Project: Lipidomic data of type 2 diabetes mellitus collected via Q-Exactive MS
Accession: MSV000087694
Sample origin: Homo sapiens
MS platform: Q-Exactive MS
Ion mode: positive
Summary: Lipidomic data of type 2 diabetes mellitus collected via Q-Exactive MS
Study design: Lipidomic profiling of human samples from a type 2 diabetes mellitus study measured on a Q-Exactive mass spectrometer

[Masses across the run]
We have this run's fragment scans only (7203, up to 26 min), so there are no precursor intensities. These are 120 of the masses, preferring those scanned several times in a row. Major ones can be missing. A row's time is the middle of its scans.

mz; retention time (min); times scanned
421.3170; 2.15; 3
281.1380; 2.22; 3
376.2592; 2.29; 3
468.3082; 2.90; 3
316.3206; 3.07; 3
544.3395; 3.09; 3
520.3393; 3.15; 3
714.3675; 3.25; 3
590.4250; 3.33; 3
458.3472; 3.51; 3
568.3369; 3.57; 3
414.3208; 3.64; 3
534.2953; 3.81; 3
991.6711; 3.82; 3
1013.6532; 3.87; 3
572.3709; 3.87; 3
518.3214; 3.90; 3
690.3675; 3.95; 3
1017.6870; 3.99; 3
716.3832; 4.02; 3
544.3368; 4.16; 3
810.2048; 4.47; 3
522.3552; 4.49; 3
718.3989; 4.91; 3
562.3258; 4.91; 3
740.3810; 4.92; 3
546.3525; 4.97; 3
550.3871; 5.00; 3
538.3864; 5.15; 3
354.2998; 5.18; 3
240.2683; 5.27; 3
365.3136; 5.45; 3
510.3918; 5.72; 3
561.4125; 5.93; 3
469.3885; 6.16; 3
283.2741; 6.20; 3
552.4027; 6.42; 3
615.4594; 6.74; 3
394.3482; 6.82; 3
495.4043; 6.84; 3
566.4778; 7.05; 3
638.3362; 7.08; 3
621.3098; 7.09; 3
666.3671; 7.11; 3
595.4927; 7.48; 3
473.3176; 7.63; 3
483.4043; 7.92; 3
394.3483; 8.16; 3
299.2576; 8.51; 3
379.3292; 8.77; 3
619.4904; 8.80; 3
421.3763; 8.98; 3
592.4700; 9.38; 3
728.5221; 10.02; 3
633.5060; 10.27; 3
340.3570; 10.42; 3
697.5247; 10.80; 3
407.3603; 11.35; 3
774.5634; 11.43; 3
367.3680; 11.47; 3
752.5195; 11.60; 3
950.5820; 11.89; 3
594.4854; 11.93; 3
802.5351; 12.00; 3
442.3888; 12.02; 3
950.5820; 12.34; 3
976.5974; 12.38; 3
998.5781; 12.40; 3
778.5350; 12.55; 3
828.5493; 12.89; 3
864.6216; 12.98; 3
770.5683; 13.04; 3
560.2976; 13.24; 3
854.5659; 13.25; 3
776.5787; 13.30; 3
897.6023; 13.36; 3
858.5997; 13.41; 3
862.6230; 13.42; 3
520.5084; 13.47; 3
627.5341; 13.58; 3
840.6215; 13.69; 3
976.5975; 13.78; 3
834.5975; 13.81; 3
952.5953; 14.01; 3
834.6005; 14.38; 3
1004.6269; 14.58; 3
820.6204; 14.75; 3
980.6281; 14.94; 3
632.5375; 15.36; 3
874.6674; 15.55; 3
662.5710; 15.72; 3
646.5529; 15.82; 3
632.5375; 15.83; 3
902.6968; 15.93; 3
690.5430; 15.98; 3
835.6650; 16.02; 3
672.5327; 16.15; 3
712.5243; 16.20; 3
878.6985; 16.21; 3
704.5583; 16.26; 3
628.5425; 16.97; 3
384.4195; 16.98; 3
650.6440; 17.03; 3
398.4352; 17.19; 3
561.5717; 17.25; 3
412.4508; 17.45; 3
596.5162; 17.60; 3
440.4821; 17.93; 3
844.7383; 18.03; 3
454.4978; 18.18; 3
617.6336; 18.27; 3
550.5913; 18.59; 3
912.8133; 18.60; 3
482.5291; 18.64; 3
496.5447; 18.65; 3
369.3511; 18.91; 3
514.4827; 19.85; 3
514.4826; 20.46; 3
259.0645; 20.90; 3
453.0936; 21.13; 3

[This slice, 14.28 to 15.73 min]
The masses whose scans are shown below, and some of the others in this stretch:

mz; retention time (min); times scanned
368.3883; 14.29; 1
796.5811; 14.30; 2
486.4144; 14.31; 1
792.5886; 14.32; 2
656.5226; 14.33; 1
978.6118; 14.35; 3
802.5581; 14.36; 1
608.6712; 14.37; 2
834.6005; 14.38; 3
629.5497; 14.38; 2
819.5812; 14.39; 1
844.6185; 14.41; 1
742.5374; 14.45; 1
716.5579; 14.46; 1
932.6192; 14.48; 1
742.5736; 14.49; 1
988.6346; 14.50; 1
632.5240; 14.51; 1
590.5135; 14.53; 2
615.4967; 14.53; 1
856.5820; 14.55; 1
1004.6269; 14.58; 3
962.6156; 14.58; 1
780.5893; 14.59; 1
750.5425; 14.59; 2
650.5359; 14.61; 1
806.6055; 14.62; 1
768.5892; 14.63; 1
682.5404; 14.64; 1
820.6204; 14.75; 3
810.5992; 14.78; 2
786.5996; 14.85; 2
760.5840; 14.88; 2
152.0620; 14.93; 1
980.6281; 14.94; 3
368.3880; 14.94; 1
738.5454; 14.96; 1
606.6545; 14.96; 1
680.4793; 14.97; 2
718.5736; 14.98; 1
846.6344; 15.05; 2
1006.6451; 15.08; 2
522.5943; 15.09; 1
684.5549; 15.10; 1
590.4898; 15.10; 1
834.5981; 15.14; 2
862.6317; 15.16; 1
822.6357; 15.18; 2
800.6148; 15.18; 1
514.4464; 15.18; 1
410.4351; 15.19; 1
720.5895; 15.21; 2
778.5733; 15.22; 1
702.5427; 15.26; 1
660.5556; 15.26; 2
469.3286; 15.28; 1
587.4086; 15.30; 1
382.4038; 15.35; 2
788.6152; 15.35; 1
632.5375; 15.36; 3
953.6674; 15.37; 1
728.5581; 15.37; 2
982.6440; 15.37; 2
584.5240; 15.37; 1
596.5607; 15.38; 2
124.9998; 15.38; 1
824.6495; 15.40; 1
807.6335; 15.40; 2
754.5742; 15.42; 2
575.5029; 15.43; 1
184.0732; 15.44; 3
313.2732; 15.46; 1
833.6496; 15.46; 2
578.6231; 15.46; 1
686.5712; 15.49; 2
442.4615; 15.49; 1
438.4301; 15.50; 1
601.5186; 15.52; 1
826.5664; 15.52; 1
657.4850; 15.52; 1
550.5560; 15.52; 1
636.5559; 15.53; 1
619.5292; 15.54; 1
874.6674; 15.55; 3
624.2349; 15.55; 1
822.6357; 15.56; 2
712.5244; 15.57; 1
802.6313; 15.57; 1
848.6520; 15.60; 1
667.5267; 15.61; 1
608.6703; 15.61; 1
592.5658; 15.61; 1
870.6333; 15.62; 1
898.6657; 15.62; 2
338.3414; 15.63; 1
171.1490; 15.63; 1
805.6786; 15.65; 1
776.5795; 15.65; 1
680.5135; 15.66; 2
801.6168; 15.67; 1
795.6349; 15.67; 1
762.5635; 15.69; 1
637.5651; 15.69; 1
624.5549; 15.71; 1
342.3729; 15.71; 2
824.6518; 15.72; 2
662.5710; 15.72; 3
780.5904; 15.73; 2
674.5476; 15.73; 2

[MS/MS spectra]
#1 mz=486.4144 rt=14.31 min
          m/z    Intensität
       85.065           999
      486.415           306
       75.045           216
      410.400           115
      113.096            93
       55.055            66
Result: Tentative composition C28H56NO5+. Estimated probability 0.60.
Fragment ions: 55.055 C4H7+ | 75.045 C3H7O2+ | 85.065 C5H9O+ | 113.096 C7H13O+ | 410.400 C26H52NO2+ (C2H4O3 lost) | 486.415 C28H56NO5+ precursor

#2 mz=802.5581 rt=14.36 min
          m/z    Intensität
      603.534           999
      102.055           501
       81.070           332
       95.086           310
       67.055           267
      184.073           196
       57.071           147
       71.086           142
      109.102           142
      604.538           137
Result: C43H81NO10P+; most likely C43H80NO10P as [M+H]+. No structure assigned. Estimated probability 0.93. Class: Glycerophospholipids.
Fragment ions: 57.071 C4H9+ | 67.055 C5H7+ | 71.086 C5H11+ | 81.070 C6H9+ | 95.086 C7H11+ | 102.055 C4H8NO2+ | 109.102 C8H13+ | 184.073 C5H15NO4P+ | 603.534 C39H71O4+
Ranked candidates for C43H80NO10P [M+H]+: CCCCCC=CCC=CCCCCCCCC(=O)OC(COC(=O)CCCCCCCCCCCCCCCCC)COP(=O)(O)OCCNCC(=O)O: 44% | CCCCCCCCC=CCCCCCCCC(=O)OCC(COP(=O)(O)OCC(NC)C(=O)O)OC(=O)CCCCCCCC=CCCCCCCCC: 7% | CCCCCCCCC=CCCCCCCCC(=O)OCC(COP(=O)(O)OC(C)C(N)C(=O)O)OC(=O)CCCCCCCC=CCCCCCCCC: 3% | CCCCCCCCC=CCCCCCCCC(=O)OCC(COP(=O)(O)OCC(N)C(=O)OC)OC(=O)CCCCCCCC=CCCCCCCCC: 3% | not listed: 43%

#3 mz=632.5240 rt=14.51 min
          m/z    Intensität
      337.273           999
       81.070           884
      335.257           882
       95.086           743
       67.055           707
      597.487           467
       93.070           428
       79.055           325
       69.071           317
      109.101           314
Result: Level 3: DG 18:2_18:3 | C39H66O5 | [M+NH4]+.
Fragment ions: 67.055 C5H7+ | 69.071 C5H9+ | 79.055 C6H7+ | 81.070 C6H9+ | 93.070 C7H9+ | 95.086 C7H11+ | 109.101 C8H13+

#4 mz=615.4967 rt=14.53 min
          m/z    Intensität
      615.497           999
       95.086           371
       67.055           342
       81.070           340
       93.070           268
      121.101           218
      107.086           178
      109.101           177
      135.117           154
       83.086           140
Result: Elutes with scan 3, and together they fit one molecule, C39H66O5, as [M+NH4]+ there and [M+H]+ here. So this ion is probably C39H67O5+.
Fragment ions: 67.055 C5H7+ | 81.070 C6H9+ | 83.086 C6H11+ | 93.070 C7H9+ | 95.086 C7H11+ | 107.086 C8H11+ | 109.101 C8H13+ | 121.101 C9H13+ | 135.117 C10H15+ | 615.497 C39H67O5+ precursor

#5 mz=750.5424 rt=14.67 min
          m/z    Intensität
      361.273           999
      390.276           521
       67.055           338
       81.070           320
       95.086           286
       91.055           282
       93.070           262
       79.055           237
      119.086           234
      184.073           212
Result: Ion formula C43H77NO7P+; adduct and structure open. Estimated probability 0.96. Class: Glycerophospholipids.
Fragment ions: 67.055 C5H7+ | 79.055 C6H7+ | 81.070 C6H9+ | 91.055 C7H7+ | 93.070 C7H9+ | 95.086 C7H11+ | 119.086 C9H11+ | 184.073 C5H15NO4P+ | 361.273 C23H37O3+ | 390.276 C24H38O4+•

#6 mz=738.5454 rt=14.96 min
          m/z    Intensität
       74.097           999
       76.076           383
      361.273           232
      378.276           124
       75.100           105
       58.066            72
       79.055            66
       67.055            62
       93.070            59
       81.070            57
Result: Ion formula C42H77NO7P+; adduct and structure open. Estimated probability 0.98.
Fragment ions: 58.066 C3H8N+ | 67.055 C5H7+ | 74.097 C4H12N+ | 76.076 C3H10NO+ | 79.055 C6H7+ | 81.070 C6H9+ | 93.070 C7H9+ | 361.273 C23H37O3+ | 378.276 C23H38O4+•

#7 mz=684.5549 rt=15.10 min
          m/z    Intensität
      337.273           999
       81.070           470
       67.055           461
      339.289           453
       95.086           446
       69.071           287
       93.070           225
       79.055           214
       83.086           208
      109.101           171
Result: Lipid: DG 40:7 (C43H70O5, [M+NH4]+). Only the total of carbons and double bonds is known.
Fragment ions: 67.055 C5H7+ | 69.071 C5H9+ | 79.055 C6H7+ | 81.070 C6H9+ | 83.086 C6H11+ | 93.070 C7H9+ | 95.086 C7H11+ | 109.101 C8H13+ | 339.289 C21H39O3+

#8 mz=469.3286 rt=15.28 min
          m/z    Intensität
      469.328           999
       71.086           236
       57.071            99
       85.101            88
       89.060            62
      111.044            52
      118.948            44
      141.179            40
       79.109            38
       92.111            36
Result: Small ions: 111.044 C6H7O2+, 89.060 C4H9O2+, 85.101 C6H13+, 71.086 C5H11+.

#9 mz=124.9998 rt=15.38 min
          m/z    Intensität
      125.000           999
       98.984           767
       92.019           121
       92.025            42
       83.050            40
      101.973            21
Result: Tentative composition C2H6O4P+. Possibly formed in the source. Estimated probability 0.50.
Fragment ions: 98.984 H4O4P+ (C2H2 lost) | 125.000 C2H6O4P+ precursor

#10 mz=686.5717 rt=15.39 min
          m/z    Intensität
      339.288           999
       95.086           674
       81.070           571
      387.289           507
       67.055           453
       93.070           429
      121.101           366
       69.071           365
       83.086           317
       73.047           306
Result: Level 3: DG 18:1_22:5 | C43H72O5 | [M+NH4]+.
Fragment ions: 67.055 C5H7+ | 69.071 C5H9+ | 81.070 C6H9+ | 83.086 C6H11+ | 93.070 C7H9+ | 95.086 C7H11+ | 121.101 C9H13+ | 387.289 C25H39O3+

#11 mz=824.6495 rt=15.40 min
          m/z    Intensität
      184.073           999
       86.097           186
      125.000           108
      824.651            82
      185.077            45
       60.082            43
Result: Lipid: PC O-40:4 (C48H90NO7P, [M+H]+). Sum composition; the individual chains are not resolved.
Fragment ions: 60.082 C3H10N+ | 86.097 C5H12N+ | 125.000 C2H6O4P+ | 184.073 C5H15NO4P+ | 824.651 C48H91NO7P+ precursor

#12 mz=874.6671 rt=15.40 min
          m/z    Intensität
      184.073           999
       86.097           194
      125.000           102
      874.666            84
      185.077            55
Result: ether phosphatidylcholine; PC O-44:7; C52H92NO7P; [M+H]+. Only the total of carbons and double bonds is known.
Fragment ions: 86.097 C5H12N+ | 125.000 C2H6O4P+ | 184.073 C5H15NO4P+ | 874.666 C52H93NO7P+ precursor

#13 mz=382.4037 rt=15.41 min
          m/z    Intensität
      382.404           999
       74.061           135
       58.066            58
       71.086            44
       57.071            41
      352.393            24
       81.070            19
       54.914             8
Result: Tentative composition C25H52NO+. Estimated probability 0.81.
Fragment ions: 57.071 C4H9+ | 58.066 C3H8N+ | 71.086 C5H11+ | 74.061 C3H8NO+ | 81.070 C6H9+ | 382.404 C25H52NO+ precursor

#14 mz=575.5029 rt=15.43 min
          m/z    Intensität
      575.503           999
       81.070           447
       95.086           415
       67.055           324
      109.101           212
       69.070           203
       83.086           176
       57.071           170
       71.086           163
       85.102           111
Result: Ion formula C37H67O4+; adduct and structure open. Estimated probability 1.00. Class: Glycerolipids.
Fragment ions: 57.071 C4H9+ | 67.055 C5H7+ | 69.070 C5H9+ | 71.086 C5H11+ | 81.070 C6H9+ | 83.086 C6H11+ | 85.102 C6H13+ | 95.086 C7H11+ | 109.101 C8H13+ | 575.503 C37H67O4+ precursor

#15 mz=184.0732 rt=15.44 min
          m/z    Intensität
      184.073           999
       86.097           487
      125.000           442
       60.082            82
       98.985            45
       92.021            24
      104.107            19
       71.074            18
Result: Ion formula C5H15NO4P+; adduct and structure open. Estimated probability 1.00.
Fragment ions: 60.082 C3H10N+ | 86.097 C5H12N+ (H3PO4 lost) | 98.985 H4O4P+ (C5H11N lost) | 125.000 C2H6O4P+ (C3H9N lost) | 184.073 C5H15NO4P+ precursor

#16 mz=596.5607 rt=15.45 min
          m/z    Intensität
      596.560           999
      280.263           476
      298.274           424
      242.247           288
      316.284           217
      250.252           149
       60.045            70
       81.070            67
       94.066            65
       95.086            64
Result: Tentative composition C37H74NO4+.

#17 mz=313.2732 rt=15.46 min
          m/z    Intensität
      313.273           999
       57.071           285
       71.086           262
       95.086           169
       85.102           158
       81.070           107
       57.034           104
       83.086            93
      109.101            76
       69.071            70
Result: Probably MG 16:0, C19H38O4, as [M+H-H2O]+. Estimated probability 0.84.
Fragment ions: 57.034 C3H5O+ | 57.071 C4H9+ | 69.071 C5H9+ | 71.086 C5H11+ | 81.070 C6H9+ | 83.086 C6H11+ | 85.102 C6H13+ | 95.086 C7H11+ | 109.101 C8H13+ | 313.273 C19H37O3+ precursor

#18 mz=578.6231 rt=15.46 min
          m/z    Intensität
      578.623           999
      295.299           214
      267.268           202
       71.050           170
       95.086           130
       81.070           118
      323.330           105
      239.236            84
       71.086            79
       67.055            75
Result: Small ions: 95.086 C7H11+, 81.070 C6H9+, 71.086 C5H11+, 71.050 C4H7O+, 67.055 C5H7+.

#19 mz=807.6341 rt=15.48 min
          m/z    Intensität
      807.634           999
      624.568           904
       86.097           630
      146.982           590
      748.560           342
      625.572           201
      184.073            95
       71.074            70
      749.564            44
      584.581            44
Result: Ion formula C45H89N2NaO6P+; adduct and structure open.

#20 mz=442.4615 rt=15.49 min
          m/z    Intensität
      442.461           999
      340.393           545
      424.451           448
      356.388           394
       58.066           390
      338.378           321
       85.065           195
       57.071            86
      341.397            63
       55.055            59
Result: Ion formula C28H60NO2+; adduct and structure open.

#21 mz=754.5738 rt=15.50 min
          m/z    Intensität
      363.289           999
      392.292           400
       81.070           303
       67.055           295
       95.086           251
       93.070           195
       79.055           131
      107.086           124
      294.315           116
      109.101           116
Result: Ion formula C43H81NO7P+; adduct and structure open. Estimated probability 0.99.
Fragment ions: 67.055 C5H7+ | 79.055 C6H7+ | 81.070 C6H9+ | 93.070 C7H9+ | 95.086 C7H11+ | 107.086 C8H11+ | 109.101 C8H13+ | 294.315 C20H40N+

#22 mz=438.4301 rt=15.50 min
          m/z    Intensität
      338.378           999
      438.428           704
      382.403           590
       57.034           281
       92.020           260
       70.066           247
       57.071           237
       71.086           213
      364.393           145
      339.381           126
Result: Small ions: 71.086 C5H11+, 70.066 C4H8N+.

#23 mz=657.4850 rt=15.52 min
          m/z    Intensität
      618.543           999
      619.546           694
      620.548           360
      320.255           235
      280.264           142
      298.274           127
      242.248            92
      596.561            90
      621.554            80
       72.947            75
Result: Tentative composition C39H70KO5+. This ion alone may not settle the call.

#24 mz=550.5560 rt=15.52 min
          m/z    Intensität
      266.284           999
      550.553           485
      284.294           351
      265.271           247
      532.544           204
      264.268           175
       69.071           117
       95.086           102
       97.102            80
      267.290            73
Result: Ion formula C36H72NO2+; adduct and structure open.

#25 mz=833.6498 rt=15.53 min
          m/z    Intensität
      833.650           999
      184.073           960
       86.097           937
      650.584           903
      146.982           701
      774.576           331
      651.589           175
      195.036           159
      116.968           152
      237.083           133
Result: Ion formula C47H91N2NaO6P+; adduct and structure open. Estimated probability 0.99.
Fragment ions: 86.097 C5H12N+ | 146.982 C2H5NaO4P+ | 833.650 C47H91N2NaO6P+ precursor

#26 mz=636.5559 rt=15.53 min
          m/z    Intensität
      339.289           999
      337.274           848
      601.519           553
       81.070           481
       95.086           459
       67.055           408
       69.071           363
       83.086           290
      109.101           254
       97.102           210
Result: [M+NH4]+ of DG 18:1_18:2, C39H70O5 (rule-based lipid annotation).
Fragment ions: 67.055 C5H7+ | 69.071 C5H9+ | 81.070 C6H9+ | 83.086 C6H11+ | 95.086 C7H11+ | 97.102 C7H13+ | 109.101 C8H13+ | 337.274 C21H37O3+ | 601.519 C39H69O4+ (H2O + NH3 lost)

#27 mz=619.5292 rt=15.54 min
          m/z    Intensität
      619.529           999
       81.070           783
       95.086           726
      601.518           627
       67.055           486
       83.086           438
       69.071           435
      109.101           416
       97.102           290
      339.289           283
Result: Appears at about the same time as scan 26, and the two masses fit one molecule, C39H70O5, as [M+NH4]+ there and [M+H]+ here. So this ion is probably C39H71O5+.
Fragment ions: 67.055 C5H7+ | 69.071 C5H9+ | 81.070 C6H9+ | 83.086 C6H11+ | 95.086 C7H11+ | 97.102 C7H13+ | 109.101 C8H13+ | 619.529 C39H71O5+ precursor

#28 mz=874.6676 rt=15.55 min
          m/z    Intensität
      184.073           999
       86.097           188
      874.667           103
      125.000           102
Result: Level 3: PC O-44:7 | C52H92NO7P | [M+H]+. Sum composition; the individual chains are not resolved.
Fragment ions: 86.097 C5H12N+ | 125.000 C2H6O4P+ | 184.073 C5H15NO4P+ | 874.667 C52H93NO7P+ precursor

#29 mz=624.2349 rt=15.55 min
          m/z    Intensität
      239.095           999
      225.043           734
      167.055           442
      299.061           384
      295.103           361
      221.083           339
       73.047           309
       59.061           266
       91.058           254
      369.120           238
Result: Likely siloxane background ion. Estimated probability 0.95.

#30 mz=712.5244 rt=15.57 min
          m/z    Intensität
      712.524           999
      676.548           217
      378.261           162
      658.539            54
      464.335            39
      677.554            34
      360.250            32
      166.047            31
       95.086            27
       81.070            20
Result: Small ions: 95.086 C7H11+, 81.070 C6H9+.

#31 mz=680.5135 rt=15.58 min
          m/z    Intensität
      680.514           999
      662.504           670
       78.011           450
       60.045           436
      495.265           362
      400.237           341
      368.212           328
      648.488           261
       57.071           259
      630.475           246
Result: Unknown.

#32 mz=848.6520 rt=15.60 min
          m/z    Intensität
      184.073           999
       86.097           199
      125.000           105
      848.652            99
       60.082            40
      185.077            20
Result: Lipid: PC O-42:6 (C50H90NO7P, [M+H]+). Sum composition; the individual chains are not resolved.
Fragment ions: 86.097 C5H12N+ | 125.000 C2H6O4P+ | 184.073 C5H15NO4P+ | 848.652 C50H91NO7P+ precursor

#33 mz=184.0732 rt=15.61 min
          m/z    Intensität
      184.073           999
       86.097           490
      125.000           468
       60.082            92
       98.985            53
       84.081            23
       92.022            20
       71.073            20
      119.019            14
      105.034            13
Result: Ion formula C5H15NO4P+; adduct and structure open. Possibly formed in the source. Estimated probability 1.00.
Fragment ions: 60.082 C3H10N+ | 84.081 C5H10N+ | 86.097 C5H12N+ (H3PO4 lost) | 98.985 H4O4P+ (C5H11N lost) | 125.000 C2H6O4P+ (C3H9N lost) | 184.073 C5H15NO4P+ precursor

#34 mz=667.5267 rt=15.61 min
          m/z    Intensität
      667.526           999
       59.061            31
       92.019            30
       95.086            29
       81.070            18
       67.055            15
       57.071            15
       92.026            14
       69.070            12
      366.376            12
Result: Ion formula C41H72NaO5+; adduct and structure open. This ion alone may not settle the call.

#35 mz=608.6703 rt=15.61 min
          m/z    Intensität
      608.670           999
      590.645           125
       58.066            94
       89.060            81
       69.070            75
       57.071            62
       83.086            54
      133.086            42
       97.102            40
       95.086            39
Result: Ion formula C41H86NO+; adduct and structure open. A better scan would help confirm this. Estimated probability 0.91.
Fragment ions: 57.071 C4H9+ | 58.066 C3H8N+ | 69.070 C5H9+ | 83.086 C6H11+ | 95.086 C7H11+ | 97.102 C7H13+ | 608.670 C41H86NO+ precursor

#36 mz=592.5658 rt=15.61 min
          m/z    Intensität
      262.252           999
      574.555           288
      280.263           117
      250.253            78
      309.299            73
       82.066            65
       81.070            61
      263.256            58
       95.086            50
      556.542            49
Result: Ion formula C38H74NO3+; adduct and structure open.

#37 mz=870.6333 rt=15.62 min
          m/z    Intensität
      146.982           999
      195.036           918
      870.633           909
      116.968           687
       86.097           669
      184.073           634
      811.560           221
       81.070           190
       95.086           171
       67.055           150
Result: Appears at about the same time as scan 32, and together they fit one molecule, C50H90NO7P, as [M+H]+ there and [M+Na]+ here. Probably PC O-42:6, C50H90NO7P, as [M+Na]+. This ion alone may not settle the call. Estimated probability 0.82.
Fragment ions: 67.055 C5H7+ | 81.070 C6H9+ | 86.097 C5H12N+ | 95.086 C7H11+ | 146.982 C2H5NaO4P+ | 870.633 C50H90NNaO7P+ precursor

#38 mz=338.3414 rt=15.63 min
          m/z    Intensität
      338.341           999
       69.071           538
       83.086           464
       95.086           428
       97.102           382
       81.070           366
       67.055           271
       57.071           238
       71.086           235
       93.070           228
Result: C22H44NO+; most likely C22H43NO as [M+H]+. No structure assigned. Estimated probability 0.92.
Fragment ions: 57.071 C4H9+ | 67.055 C5H7+ | 69.071 C5H9+ | 71.086 C5H11+ | 81.070 C6H9+ | 83.086 C6H11+ | 93.070 C7H9+ | 95.086 C7H11+ | 97.102 C7H13+ | 338.341 C22H44NO+ precursor

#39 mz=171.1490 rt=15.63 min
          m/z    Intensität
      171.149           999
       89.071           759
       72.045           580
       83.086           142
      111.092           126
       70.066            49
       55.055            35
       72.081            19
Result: C9H19N2O+; most likely C9H18N2O as [M+H]+. No structure assigned. Estimated probability 0.92.
Fragment ions: 55.055 C4H7+ | 70.066 C4H8N+ | 72.045 C3H6NO+ (C6H13N lost) | 83.086 C6H11+ (C3H8N2O lost) | 89.071 C3H9N2O+ (C6H10 lost) | 111.092 C6H11N2+ (C3H8O lost) | 171.149 C9H19N2O+ precursor
Ranked candidates for C9H18N2O [M+H]+: 3-Cyclohexyl-1,1-dimethylurea, CN(C)C(=O)NC1CCCCC1: 28% | not listed: 72%

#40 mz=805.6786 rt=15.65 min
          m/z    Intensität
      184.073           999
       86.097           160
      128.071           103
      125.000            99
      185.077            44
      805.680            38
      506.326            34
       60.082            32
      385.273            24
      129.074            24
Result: Tentative composition C45H94N2O7P+. Estimated probability 0.74.
Fragment ions: 86.097 C5H12N+ | 125.000 C2H6O4P+ | 128.071 C6H10NO2+ | 184.073 C5H15NO4P+ | 805.680 C45H94N2O7P+ precursor

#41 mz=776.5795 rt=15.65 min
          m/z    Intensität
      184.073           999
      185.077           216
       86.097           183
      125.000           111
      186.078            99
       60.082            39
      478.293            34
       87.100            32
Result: C42H83NO9P+; most likely C42H82NO9P as [M+H]+. No structure assigned. Estimated probability 0.84.
Fragment ions: 86.097 C5H12N+ | 125.000 C2H6O4P+ | 184.073 C5H15NO4P+

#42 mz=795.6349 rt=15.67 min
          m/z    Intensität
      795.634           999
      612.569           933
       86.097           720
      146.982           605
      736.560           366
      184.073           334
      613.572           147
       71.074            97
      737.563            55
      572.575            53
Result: C44H89N2NaO6P+; most likely C44H89N2O6P as [M+Na]+. No structure assigned. Estimated probability 0.94.
Fragment ions: 86.097 C5H12N+ | 146.982 C2H5NaO4P+ | 572.575 C37H75NNaO+ | 612.569 C39H75NNaO2+ | 795.634 C44H89N2NaO6P+ precursor

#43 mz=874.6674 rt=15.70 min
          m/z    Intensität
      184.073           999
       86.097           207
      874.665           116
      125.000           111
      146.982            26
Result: C52H93NO7P+; most likely C52H92NO7P as [M+H]+. No structure assigned. Estimated probability 0.98.
Fragment ions: 86.097 C5H12N+ | 125.000 C2H6O4P+ | 184.073 C5H15NO4P+ | 874.665 C52H93NO7P+ precursor

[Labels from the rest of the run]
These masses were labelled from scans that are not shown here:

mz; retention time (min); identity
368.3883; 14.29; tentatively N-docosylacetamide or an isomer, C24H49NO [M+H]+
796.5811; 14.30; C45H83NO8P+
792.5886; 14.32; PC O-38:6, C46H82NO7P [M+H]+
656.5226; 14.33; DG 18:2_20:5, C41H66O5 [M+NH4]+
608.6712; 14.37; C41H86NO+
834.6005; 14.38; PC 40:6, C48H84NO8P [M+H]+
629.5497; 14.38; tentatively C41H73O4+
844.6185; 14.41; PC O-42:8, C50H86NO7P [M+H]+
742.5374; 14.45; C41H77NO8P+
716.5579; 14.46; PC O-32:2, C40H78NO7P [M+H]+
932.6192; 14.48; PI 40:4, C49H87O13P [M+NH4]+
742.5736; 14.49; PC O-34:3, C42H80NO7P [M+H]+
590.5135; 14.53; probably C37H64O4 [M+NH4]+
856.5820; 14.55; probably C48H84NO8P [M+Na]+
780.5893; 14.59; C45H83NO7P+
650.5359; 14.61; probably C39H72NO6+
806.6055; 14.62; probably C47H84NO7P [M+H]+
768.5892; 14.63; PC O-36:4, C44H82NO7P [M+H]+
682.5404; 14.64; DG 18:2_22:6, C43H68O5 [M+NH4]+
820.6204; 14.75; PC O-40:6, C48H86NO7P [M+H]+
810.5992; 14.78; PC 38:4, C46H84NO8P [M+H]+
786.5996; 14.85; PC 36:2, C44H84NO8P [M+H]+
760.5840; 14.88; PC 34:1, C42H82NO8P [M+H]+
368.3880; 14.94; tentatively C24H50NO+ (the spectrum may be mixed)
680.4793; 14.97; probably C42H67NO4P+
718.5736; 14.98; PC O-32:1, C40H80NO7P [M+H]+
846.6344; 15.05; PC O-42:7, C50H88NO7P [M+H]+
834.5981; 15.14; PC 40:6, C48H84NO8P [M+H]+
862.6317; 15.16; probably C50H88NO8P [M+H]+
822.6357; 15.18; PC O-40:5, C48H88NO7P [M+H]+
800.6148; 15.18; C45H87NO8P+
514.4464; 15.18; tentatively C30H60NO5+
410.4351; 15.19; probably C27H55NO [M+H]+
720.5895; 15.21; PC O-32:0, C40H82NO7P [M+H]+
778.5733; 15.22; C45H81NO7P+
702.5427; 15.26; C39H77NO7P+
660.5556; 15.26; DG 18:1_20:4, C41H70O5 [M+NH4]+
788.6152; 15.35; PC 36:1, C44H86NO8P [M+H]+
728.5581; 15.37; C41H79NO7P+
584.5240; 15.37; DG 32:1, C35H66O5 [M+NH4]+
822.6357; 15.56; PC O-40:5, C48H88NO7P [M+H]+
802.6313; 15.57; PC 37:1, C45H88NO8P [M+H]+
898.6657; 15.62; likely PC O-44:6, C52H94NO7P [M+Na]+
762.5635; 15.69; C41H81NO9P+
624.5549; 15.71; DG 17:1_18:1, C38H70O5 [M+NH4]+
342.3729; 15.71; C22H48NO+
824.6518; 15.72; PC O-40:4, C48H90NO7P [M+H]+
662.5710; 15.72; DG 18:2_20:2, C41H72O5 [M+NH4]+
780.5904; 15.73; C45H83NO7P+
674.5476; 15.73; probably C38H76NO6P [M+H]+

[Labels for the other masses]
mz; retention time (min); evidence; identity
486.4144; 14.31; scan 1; tentatively C28H56NO5+
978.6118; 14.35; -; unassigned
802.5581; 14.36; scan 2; probably C43H80NO10P [M+H]+
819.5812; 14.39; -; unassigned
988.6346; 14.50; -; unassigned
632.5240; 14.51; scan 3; DG 18:2_18:3, C39H66O5 [M+NH4]+
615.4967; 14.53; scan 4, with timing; probably [M+H]+ of the molecule that gives 632.5240 (DG 18:2_18:3)
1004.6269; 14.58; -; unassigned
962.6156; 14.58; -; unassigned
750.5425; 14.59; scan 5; C43H77NO7P+
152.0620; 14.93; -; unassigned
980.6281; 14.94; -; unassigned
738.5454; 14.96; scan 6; C42H77NO7P+
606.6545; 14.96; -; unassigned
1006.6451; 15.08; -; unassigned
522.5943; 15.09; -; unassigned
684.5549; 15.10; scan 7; DG 40:7, C43H70O5 [M+NH4]+
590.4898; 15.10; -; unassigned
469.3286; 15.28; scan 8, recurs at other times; unassigned (perhaps background, or a peak's tail)
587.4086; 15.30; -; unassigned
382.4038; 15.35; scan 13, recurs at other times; tentatively C25H52NO+ (perhaps background, or a peak's tail)
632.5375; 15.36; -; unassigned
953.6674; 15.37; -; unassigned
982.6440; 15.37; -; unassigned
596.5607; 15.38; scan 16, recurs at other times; tentatively C37H74NO4+ (perhaps background, or a peak's tail)
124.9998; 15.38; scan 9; tentatively C2H6O4P+
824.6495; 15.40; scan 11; PC O-40:4, C48H90NO7P [M+H]+
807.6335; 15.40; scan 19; probably C45H89N2NaO6P+
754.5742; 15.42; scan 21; C43H81NO7P+
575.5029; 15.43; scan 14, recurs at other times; C37H67O4+ (perhaps background, or a peak's tail)
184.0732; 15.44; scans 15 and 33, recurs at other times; C5H15NO4P+ (perhaps background, or a peak's tail)
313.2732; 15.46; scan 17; likely MG 16:0, C19H38O4 [M+H-H2O]+
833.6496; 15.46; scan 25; C47H91N2NaO6P+
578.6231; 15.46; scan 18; unassigned
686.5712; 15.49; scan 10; DG 18:1_22:5, C43H72O5 [M+NH4]+
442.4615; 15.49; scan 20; probably C28H60NO2+
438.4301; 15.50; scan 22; unassigned
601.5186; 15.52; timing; probably [M+H-H2O]+ of the molecule that gives 636.5559 (DG 18:1_18:2)
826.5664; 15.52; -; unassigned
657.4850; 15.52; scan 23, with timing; probably [M+K]+ of the molecule that gives 636.5559 (DG 18:1_18:2)
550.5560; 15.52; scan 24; probably C36H72NO2+
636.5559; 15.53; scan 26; DG 18:1_18:2, C39H70O5 [M+NH4]+
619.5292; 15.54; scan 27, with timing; probably [M+H]+ of the molecule that gives 636.5559 (DG 18:1_18:2)
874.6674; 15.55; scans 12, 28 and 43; PC O-44:7, C52H92NO7P [M+H]+
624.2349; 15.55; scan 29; probably a siloxane background ion
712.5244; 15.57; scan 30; unassigned
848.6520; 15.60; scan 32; PC O-42:6, C50H90NO7P [M+H]+
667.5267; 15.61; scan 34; probably C41H72NaO5+
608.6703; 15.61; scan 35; probably C41H86NO+
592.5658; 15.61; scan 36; probably C38H74NO3+
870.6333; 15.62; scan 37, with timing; probably [M+Na]+ of the molecule that gives 848.6520 (PC O-42:6)
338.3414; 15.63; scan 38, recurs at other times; probably C22H43NO [M+H]+ (perhaps background, or a peak's tail)
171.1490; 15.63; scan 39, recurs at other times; probably C9H18N2O [M+H]+ (perhaps background, or a peak's tail)
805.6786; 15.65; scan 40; tentatively C45H94N2O7P+
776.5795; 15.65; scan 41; probably C42H82NO9P [M+H]+
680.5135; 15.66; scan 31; unassigned
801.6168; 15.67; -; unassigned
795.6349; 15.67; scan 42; probably C44H89N2O6P [M+Na]+
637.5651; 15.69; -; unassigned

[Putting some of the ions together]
- At 14.51 min, 2 masses probably come from one molecule, DG 18:2_18:3 (C39H66O5): 632.5240 [M+NH4]+ and 615.4967 [M+H]+.
- At 15.53 min, 4 masses probably come from one molecule, DG 18:1_18:2 (C39H70O5): 636.5559 [M+NH4]+, 619.5292 [M+H]+, 657.4850 [M+K]+ and 601.5186 [M+H-H2O]+.
- At 15.60 min, 2 masses probably come from one molecule, PC O-42:6 (C50H90NO7P): 848.6520 [M+H]+ and 870.6333 [M+Na]+.